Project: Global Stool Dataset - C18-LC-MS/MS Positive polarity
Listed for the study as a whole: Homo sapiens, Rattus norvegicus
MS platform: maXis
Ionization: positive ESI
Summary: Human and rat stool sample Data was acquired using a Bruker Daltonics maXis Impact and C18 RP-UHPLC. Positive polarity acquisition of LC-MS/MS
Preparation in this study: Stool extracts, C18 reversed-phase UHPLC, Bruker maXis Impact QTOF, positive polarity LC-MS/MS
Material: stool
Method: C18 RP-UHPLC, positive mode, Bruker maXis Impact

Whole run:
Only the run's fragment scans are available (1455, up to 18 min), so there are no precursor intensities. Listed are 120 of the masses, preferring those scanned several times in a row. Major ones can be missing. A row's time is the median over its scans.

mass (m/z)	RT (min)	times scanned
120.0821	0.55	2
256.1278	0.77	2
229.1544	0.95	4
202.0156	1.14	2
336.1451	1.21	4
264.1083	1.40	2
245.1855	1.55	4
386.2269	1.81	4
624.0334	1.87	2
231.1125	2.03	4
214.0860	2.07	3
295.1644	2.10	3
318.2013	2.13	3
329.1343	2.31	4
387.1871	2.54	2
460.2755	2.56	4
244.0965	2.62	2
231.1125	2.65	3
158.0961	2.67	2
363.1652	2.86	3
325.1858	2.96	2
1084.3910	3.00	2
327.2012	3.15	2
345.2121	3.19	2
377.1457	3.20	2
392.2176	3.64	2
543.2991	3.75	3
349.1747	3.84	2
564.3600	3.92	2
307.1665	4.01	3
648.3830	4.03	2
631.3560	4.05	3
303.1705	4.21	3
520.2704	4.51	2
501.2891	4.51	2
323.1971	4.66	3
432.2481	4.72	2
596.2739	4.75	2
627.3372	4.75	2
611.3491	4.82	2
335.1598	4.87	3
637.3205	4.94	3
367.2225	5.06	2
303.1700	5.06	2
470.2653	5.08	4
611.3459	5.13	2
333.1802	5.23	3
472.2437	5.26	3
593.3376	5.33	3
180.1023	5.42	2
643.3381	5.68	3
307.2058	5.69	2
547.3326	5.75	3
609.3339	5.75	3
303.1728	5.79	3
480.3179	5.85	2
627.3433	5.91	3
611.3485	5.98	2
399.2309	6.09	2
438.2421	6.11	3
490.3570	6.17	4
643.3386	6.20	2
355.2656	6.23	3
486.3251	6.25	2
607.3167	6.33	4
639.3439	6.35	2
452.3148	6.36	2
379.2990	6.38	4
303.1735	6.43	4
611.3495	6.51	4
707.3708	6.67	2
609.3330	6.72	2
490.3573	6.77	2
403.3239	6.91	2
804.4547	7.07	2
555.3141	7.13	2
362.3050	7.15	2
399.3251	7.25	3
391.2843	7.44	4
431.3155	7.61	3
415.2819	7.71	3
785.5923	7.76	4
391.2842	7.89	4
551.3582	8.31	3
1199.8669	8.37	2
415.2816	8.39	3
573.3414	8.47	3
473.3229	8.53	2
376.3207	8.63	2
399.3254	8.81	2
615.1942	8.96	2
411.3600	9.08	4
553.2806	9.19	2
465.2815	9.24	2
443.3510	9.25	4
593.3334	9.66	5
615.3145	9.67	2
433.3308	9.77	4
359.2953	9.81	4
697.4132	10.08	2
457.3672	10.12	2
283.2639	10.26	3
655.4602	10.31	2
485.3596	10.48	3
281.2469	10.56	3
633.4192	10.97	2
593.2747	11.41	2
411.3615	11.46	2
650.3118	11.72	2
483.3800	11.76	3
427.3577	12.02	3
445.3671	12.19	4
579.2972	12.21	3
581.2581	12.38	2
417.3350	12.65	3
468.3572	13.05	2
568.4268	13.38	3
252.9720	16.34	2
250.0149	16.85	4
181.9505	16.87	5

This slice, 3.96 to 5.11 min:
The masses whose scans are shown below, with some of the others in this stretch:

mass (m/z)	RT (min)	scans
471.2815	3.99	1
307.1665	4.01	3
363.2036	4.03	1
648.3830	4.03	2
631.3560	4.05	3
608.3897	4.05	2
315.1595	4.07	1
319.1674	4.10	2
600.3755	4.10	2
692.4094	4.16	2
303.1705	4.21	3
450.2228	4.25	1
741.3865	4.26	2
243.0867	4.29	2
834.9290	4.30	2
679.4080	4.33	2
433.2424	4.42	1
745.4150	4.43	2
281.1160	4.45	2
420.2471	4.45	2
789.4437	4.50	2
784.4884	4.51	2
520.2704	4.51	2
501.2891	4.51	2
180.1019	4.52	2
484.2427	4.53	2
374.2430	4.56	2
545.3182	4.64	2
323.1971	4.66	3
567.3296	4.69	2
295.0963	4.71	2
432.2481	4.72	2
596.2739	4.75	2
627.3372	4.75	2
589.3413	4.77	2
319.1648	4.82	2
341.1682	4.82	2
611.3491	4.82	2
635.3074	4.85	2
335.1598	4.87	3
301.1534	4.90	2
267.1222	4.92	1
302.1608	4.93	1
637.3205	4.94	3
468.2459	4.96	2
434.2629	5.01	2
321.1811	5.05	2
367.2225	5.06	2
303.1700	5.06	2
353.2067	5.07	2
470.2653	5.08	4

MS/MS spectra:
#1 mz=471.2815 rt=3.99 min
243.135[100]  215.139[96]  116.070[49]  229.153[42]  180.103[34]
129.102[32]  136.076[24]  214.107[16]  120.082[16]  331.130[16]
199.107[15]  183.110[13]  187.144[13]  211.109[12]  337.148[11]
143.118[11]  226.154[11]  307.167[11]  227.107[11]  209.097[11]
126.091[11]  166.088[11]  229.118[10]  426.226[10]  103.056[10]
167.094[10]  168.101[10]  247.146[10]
Best ion formula, uncertain: C22H39N4O7+.
Peaks:
m/z 307.167 C19H21N3O+•
m/z 229.118 C10H17N2O4+
m/z 227.107 C15H15O2+
m/z 226.154 C11H20N3O2+
m/z 215.139 C10H19N2O3+
m/z 214.107 C10H16NO4+
m/z 211.109 C13H13N3+•
m/z 199.107 C9H15N2O3+
m/z 187.144 C9H19N2O2+
m/z 168.101 C9H14NO2+
m/z 143.118 C7H15N2O+
m/z 136.076 C8H10NO+
m/z 129.102 C6H13N2O+
m/z 126.091 C7H12NO+
m/z 116.070 C5H10NO2+

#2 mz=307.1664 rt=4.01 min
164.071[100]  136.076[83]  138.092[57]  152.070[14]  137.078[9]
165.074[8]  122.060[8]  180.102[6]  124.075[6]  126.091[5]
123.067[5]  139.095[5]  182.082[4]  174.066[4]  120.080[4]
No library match. Formula: undetermined. Fragments with one fitting formula: 152.070 C8H10NO2+, 124.075 C7H10NO+, 122.060 C7H8NO+.

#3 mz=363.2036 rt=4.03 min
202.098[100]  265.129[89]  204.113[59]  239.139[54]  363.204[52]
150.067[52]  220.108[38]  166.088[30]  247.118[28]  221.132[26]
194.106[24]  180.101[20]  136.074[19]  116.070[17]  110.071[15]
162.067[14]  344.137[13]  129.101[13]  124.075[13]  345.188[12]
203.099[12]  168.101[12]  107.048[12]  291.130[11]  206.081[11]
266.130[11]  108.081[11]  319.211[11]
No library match. Formula: undetermined. Fragments with one fitting formula: 124.075 C7H10NO+, 116.070 C5H10NO2+, 110.071 C5H8N3+.

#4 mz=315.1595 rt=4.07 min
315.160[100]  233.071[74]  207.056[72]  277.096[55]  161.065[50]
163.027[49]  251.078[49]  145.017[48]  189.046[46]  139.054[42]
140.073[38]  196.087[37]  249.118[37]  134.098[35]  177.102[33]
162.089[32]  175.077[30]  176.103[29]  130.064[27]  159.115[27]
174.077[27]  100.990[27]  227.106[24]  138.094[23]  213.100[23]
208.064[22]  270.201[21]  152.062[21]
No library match. Formula: undetermined. Fragments with one fitting formula: 130.064 C9H8N+.

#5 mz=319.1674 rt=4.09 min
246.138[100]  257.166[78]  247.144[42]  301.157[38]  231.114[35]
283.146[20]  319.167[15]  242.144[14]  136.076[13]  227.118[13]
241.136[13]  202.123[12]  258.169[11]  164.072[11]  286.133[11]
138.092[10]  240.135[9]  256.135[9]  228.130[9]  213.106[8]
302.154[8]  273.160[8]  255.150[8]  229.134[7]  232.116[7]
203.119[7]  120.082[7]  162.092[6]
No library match. Formula: undetermined. Losses from the precursor: H2O to 301.157, 2 H2O to 283.146.

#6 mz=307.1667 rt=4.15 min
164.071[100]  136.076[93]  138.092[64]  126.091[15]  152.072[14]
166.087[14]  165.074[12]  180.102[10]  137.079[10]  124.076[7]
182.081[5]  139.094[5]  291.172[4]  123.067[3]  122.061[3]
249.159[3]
Ion formula C16H23N2O4+; adduct and structure open.
Peaks:
m/z 182.081 C9H12NO3+ (loss of C7H11NO)
m/z 180.102 C10H14NO2+ (loss of C6H9NO2)
m/z 166.087 C9H12NO2+ (loss of C7H11NO2)
m/z 164.071 C9H10NO2+ (loss of C7H13NO2)
m/z 138.092 C8H12NO+ (loss of C8H11NO3)
m/z 136.076 C8H10NO+ (loss of C8H13NO3)
m/z 126.091 C7H12NO+ (loss of C9H11NO3)
m/z 124.076 C7H10NO+ (loss of C9H13NO3)

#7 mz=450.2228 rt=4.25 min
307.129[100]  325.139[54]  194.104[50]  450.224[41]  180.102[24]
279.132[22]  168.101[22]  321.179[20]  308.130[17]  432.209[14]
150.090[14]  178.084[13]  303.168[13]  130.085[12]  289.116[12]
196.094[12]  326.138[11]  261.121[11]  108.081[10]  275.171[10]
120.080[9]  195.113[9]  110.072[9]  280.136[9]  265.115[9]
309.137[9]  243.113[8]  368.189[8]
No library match. Formula: undetermined. Losses from the precursor: C5H7NO3 to 321.179. Fragments with one fitting formula: 120.080 C8H10N+, 108.081 C7H10N+.

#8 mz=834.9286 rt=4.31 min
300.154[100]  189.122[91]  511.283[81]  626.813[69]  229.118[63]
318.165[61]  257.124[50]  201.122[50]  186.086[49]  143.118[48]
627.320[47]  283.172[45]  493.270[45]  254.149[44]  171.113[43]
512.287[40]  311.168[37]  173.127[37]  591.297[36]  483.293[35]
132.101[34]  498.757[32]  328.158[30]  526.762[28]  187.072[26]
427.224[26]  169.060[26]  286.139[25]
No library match. Formula: undetermined. Fragments with one fitting formula: 169.060 C7H9N2O3+, 143.118 C7H15N2O+.

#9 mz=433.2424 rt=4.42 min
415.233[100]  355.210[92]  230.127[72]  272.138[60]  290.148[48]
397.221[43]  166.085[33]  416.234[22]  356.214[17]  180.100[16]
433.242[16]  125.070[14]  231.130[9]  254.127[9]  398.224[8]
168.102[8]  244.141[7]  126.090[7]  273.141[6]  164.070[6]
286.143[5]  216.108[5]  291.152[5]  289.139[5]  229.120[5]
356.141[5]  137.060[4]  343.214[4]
Ion C22H33N4O5+, likely [M+H]+ of C22H32N4O5; structure open.
Peaks:
m/z 433.242 precursor
m/z 415.233 C22H31N4O4+ (loss of H2O)
m/z 355.210 C17H29N3O5+•
m/z 286.143 C17H20NO3+ (loss of C5H13N3O2)
m/z 272.138 C15H18N3O2+ (loss of C7H15NO3)
m/z 254.127 C15H16N3O+ (loss of C7H17NO4)
m/z 180.100 C8H12N4O+•
m/z 168.102 C9H14NO2+
m/z 166.085 C9H12NO2+
m/z 164.070 C9H10NO2+
m/z 137.060 C8H9O2+
m/z 126.090 C7H12NO+
m/z 125.070 C6H9N2O+

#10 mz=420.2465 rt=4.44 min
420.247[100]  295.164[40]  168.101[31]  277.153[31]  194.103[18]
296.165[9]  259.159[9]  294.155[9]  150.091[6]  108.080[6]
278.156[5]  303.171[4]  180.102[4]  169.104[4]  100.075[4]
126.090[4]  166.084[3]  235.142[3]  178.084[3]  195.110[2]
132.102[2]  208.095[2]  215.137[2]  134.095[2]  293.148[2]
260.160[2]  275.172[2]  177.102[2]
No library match. Formula: undetermined. Fragments with one fitting formula: 132.102 C6H14NO2+, 108.080 C7H10N+.

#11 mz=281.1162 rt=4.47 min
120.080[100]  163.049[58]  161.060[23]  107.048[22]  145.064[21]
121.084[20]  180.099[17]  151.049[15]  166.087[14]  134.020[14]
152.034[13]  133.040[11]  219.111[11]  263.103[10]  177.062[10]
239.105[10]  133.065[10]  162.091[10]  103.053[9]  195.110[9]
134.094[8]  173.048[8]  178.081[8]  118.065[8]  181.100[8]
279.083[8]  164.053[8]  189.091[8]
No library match. Formula: undetermined. Fragments with one fitting formula: 120.080 C8H10N+, 118.065 C8H8N+.

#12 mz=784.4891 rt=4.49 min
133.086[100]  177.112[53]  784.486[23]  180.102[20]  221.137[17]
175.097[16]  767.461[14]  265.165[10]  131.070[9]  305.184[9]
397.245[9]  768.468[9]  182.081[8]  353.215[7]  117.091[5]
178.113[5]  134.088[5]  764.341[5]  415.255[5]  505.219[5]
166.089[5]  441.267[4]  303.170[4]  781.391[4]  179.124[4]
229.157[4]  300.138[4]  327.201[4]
Likely HO-PEG17-OH, OCCOCCOCCOCCOCCOCCOCCOCCOCCOCCOCCOCCOCCOCCOCCOCCOCCO or a close isomer (C34H70O18, [M+NH4]+).
Peaks:
m/z 784.486 precursor
m/z 767.461 C34H71O18+ (loss of NH3)
m/z 327.201 C14H31O8+
m/z 300.138 C21H18NO+
m/z 221.137 C10H21O5+
m/z 182.081 C9H12NO3+
m/z 180.102 C10H14NO2+
m/z 177.112 C8H17O4+
m/z 175.097 C8H15O4+
m/z 133.086 C6H13O3+
m/z 131.070 C6H11O3+
m/z 117.091 C6H13O2+
Chance of each structure for C34H70O18 [M+NH4]+:
HO-PEG17-OH, OCCOCCOCCOCCOCCOCCOCCOCCOCCOCCOCCOCCOCCOCCOCCOCCOCCO, p=0.34
other, p=0.66

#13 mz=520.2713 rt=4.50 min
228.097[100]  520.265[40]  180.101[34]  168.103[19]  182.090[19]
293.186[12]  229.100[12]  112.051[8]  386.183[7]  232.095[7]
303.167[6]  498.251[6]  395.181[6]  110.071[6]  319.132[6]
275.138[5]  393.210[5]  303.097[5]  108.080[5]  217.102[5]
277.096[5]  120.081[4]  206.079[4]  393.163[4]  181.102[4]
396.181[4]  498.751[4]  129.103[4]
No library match. Formula: undetermined. Fragments with one fitting formula: 112.051 C4H6N3O+, 110.071 C5H8N3+, 108.080 C7H10N+.

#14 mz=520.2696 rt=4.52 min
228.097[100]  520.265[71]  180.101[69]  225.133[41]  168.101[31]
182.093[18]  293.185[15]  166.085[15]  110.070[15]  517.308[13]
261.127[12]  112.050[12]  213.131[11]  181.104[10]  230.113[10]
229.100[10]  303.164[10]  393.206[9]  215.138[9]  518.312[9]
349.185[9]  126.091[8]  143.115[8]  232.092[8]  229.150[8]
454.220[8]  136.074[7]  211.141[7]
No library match. Formula: undetermined. Fragments with one fitting formula: 126.091 C7H12NO+.

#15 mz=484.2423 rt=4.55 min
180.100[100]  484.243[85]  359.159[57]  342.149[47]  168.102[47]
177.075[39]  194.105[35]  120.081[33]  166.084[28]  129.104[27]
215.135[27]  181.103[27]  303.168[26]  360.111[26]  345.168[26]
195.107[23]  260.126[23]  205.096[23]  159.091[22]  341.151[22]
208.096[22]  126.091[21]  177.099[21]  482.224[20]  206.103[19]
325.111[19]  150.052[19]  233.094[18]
Best ion formula, uncertain: C26H34N3O6+. A better scan would help confirm this.
Peaks:
m/z 484.243 precursor
m/z 359.159 C19H23N2O5+ (loss of C7H11NO)
m/z 345.168 C20H25O5+ (loss of C6H9N3O)
m/z 233.094 C15H11N3+•
m/z 208.096 C11H14NO3+
m/z 205.096 C11H13N2O2+
m/z 194.105 C10H14N2O2+•
m/z 177.075 C7H13O5+
m/z 168.102 C9H14NO2+
m/z 159.091 C10H11N2+
m/z 126.091 C7H12NO+
m/z 120.081 C8H10N+

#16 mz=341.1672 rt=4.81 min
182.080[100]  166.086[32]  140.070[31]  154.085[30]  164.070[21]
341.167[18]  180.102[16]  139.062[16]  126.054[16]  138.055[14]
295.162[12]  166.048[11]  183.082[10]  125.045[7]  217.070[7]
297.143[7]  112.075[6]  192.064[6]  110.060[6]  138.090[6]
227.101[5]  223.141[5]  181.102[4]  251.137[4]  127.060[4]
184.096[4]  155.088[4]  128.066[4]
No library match. Formula: undetermined. Losses from the precursor: CH2O2 to 295.162. Fragments with one fitting formula: 154.085 C8H12NO2+, 140.070 C7H10NO2+, 138.055 C7H8NO2+, 112.075 C6H10NO+, 110.060 C6H8NO+.

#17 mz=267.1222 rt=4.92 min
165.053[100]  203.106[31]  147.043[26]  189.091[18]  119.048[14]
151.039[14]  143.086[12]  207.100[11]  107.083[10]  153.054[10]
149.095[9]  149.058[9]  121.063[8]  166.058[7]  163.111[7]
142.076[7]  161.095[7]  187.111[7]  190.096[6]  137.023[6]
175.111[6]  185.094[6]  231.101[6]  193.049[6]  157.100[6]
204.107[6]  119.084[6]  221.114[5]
Ion formula C14H19O5+; adduct and structure open.
Peaks:
m/z 231.101 C14H15O3+ (loss of 2 H2O)
m/z 207.100 C12H15O3+ (loss of C2H4O2)
m/z 203.106 C13H15O2+ (loss of CH2O2 + H2O)
m/z 193.049 C10H9O4+ (loss of C4H10O)
m/z 189.091 C12H13O2+ (loss of C2H6O3)
m/z 187.111 C13H15O+ (loss of CH4O4)
m/z 175.111 C12H15O+ (loss of C2H4O4)
m/z 165.053 C9H9O3+ (loss of C5H10O2)
m/z 163.111 C11H15O+ (loss of C3H4O4)
m/z 161.095 C11H13O+ (loss of C3H6O4)
m/z 157.100 C12H13+ (loss of C2H6O5)
m/z 153.054 C8H9O3+ (loss of C6H10O2)
m/z 151.039 C8H7O3+ (loss of C6H12O2)
m/z 149.095 C10H13O+ (loss of C4H6O4)
m/z 149.058 C9H9O2+ (loss of C5H10O3)
m/z 147.043 C9H7O2+ (loss of C5H12O3)
m/z 143.086 C11H11+ (loss of C3H8O5)
m/z 137.023 C7H5O3+ (loss of C7H14O2)
m/z 119.048 C8H7O+ (loss of C6H12O4)

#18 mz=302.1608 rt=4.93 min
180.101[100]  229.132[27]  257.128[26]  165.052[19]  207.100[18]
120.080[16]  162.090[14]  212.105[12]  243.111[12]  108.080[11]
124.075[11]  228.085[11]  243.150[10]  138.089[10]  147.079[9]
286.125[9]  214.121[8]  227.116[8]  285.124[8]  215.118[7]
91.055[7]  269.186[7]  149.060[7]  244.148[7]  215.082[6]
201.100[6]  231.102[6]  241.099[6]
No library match. Formula: undetermined. Fragments with one fitting formula: 124.075 C7H10NO+, 120.080 C8H10N+, 91.055 C7H7+.

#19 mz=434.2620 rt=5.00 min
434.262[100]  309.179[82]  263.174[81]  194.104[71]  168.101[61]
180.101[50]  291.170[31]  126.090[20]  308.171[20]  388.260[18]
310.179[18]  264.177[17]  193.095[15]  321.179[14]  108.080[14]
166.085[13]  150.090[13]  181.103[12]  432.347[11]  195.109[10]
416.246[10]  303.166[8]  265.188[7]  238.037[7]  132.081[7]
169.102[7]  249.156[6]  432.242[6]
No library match. Formula: undetermined. Fragments with one fitting formula: 132.081 C9H10N+, 108.080 C7H10N+.

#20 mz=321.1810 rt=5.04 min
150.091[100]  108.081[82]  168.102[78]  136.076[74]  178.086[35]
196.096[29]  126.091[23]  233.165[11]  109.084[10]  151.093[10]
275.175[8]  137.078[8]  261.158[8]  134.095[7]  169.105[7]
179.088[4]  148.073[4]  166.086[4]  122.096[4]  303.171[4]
Ion formula C17H25N2O4+; adduct and structure open.
Peaks:
m/z 275.175 C16H23N2O2+ (loss of CH2O2)
m/z 233.165 C14H21N2O+ (loss of C3H4O3)
m/z 196.096 C10H14NO3+ (loss of C7H11NO)
m/z 178.086 C10H12NO2+ (loss of C7H13NO2)
m/z 168.102 C9H14NO2+ (loss of C8H11NO2)
m/z 150.091 C9H12NO+ (loss of C8H13NO3)
m/z 136.076 C8H10NO+ (loss of C9H15NO3)
m/z 134.095 C9H12N+ (loss of C8H13NO4)
m/z 126.091 C7H12NO+ (loss of C10H13NO3)
m/z 108.081 C7H10N+

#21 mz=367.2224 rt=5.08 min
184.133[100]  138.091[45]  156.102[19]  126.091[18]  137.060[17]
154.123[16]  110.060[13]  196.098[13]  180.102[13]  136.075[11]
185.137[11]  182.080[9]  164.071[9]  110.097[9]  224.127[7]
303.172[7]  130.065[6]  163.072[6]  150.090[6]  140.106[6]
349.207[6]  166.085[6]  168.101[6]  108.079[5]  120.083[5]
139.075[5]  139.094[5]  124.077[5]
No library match. Formula candidates: C19H31N2O5+, score 0.37. Fragments with one fitting formula: 138.091 C8H12NO+, 137.060 C8H9O2+, 130.065 C9H8N+, 126.091 C7H12NO+, 110.060 C6H8NO+.

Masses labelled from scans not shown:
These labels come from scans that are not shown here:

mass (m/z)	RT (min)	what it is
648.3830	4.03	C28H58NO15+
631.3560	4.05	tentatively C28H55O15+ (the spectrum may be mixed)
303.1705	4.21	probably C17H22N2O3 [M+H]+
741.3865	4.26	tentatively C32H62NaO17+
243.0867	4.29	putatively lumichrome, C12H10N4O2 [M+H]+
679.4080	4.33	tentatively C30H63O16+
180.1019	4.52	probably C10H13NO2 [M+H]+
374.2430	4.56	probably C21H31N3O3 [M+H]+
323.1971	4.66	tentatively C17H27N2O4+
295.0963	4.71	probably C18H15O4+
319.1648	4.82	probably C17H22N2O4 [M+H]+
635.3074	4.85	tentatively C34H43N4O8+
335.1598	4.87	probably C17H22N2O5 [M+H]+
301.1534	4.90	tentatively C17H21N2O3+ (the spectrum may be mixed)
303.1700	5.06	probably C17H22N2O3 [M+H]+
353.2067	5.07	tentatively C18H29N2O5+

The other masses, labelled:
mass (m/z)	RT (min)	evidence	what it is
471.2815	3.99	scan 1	tentatively C22H39N4O7+
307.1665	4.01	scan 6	C16H23N2O4+
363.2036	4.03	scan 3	not assigned
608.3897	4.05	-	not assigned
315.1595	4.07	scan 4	not assigned
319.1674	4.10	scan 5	not assigned
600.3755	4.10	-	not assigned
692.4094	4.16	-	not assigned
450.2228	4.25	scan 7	not assigned
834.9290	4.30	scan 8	not assigned
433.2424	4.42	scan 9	probably C22H32N4O5 [M+H]+
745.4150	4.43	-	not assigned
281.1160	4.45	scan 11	not assigned
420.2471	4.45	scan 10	not assigned
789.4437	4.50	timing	probably [M+Na]+ of the molecule that gives 784.4884 (likely HO-PEG17-OH or an isomer), usually a lab contaminant
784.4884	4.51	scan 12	likely HO-PEG17-OH or an isomer, C34H70O18 [M+NH4]+, usually a lab contaminant
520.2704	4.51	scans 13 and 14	not assigned
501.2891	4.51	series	probably a PEG-type polymer or detergent, one of a series with steps of C2H4O
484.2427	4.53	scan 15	tentatively C26H34N3O6+
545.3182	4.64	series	probably a PEG-type polymer or detergent, one of a series with steps of C2H4O
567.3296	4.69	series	probably a PEG-type polymer or detergent, one of a series with steps of C2H4O
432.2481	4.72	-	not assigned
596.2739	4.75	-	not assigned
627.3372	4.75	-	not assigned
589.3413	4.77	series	probably a PEG-type polymer or detergent, one of a series with steps of C2H4O
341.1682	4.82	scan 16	not assigned
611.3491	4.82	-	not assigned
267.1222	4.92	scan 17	C14H19O5+
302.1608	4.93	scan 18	not assigned
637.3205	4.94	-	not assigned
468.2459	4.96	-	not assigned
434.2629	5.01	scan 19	not assigned
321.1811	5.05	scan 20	C17H25N2O4+
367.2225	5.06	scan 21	not assigned
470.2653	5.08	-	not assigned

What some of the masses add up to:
- At 4.51 min, 2 masses probably come from one molecule, likely HO-PEG17-OH or an isomer (C34H70O18), usually a lab contaminant: 784.4884 [M+NH4]+ and 789.4437 [M+Na]+.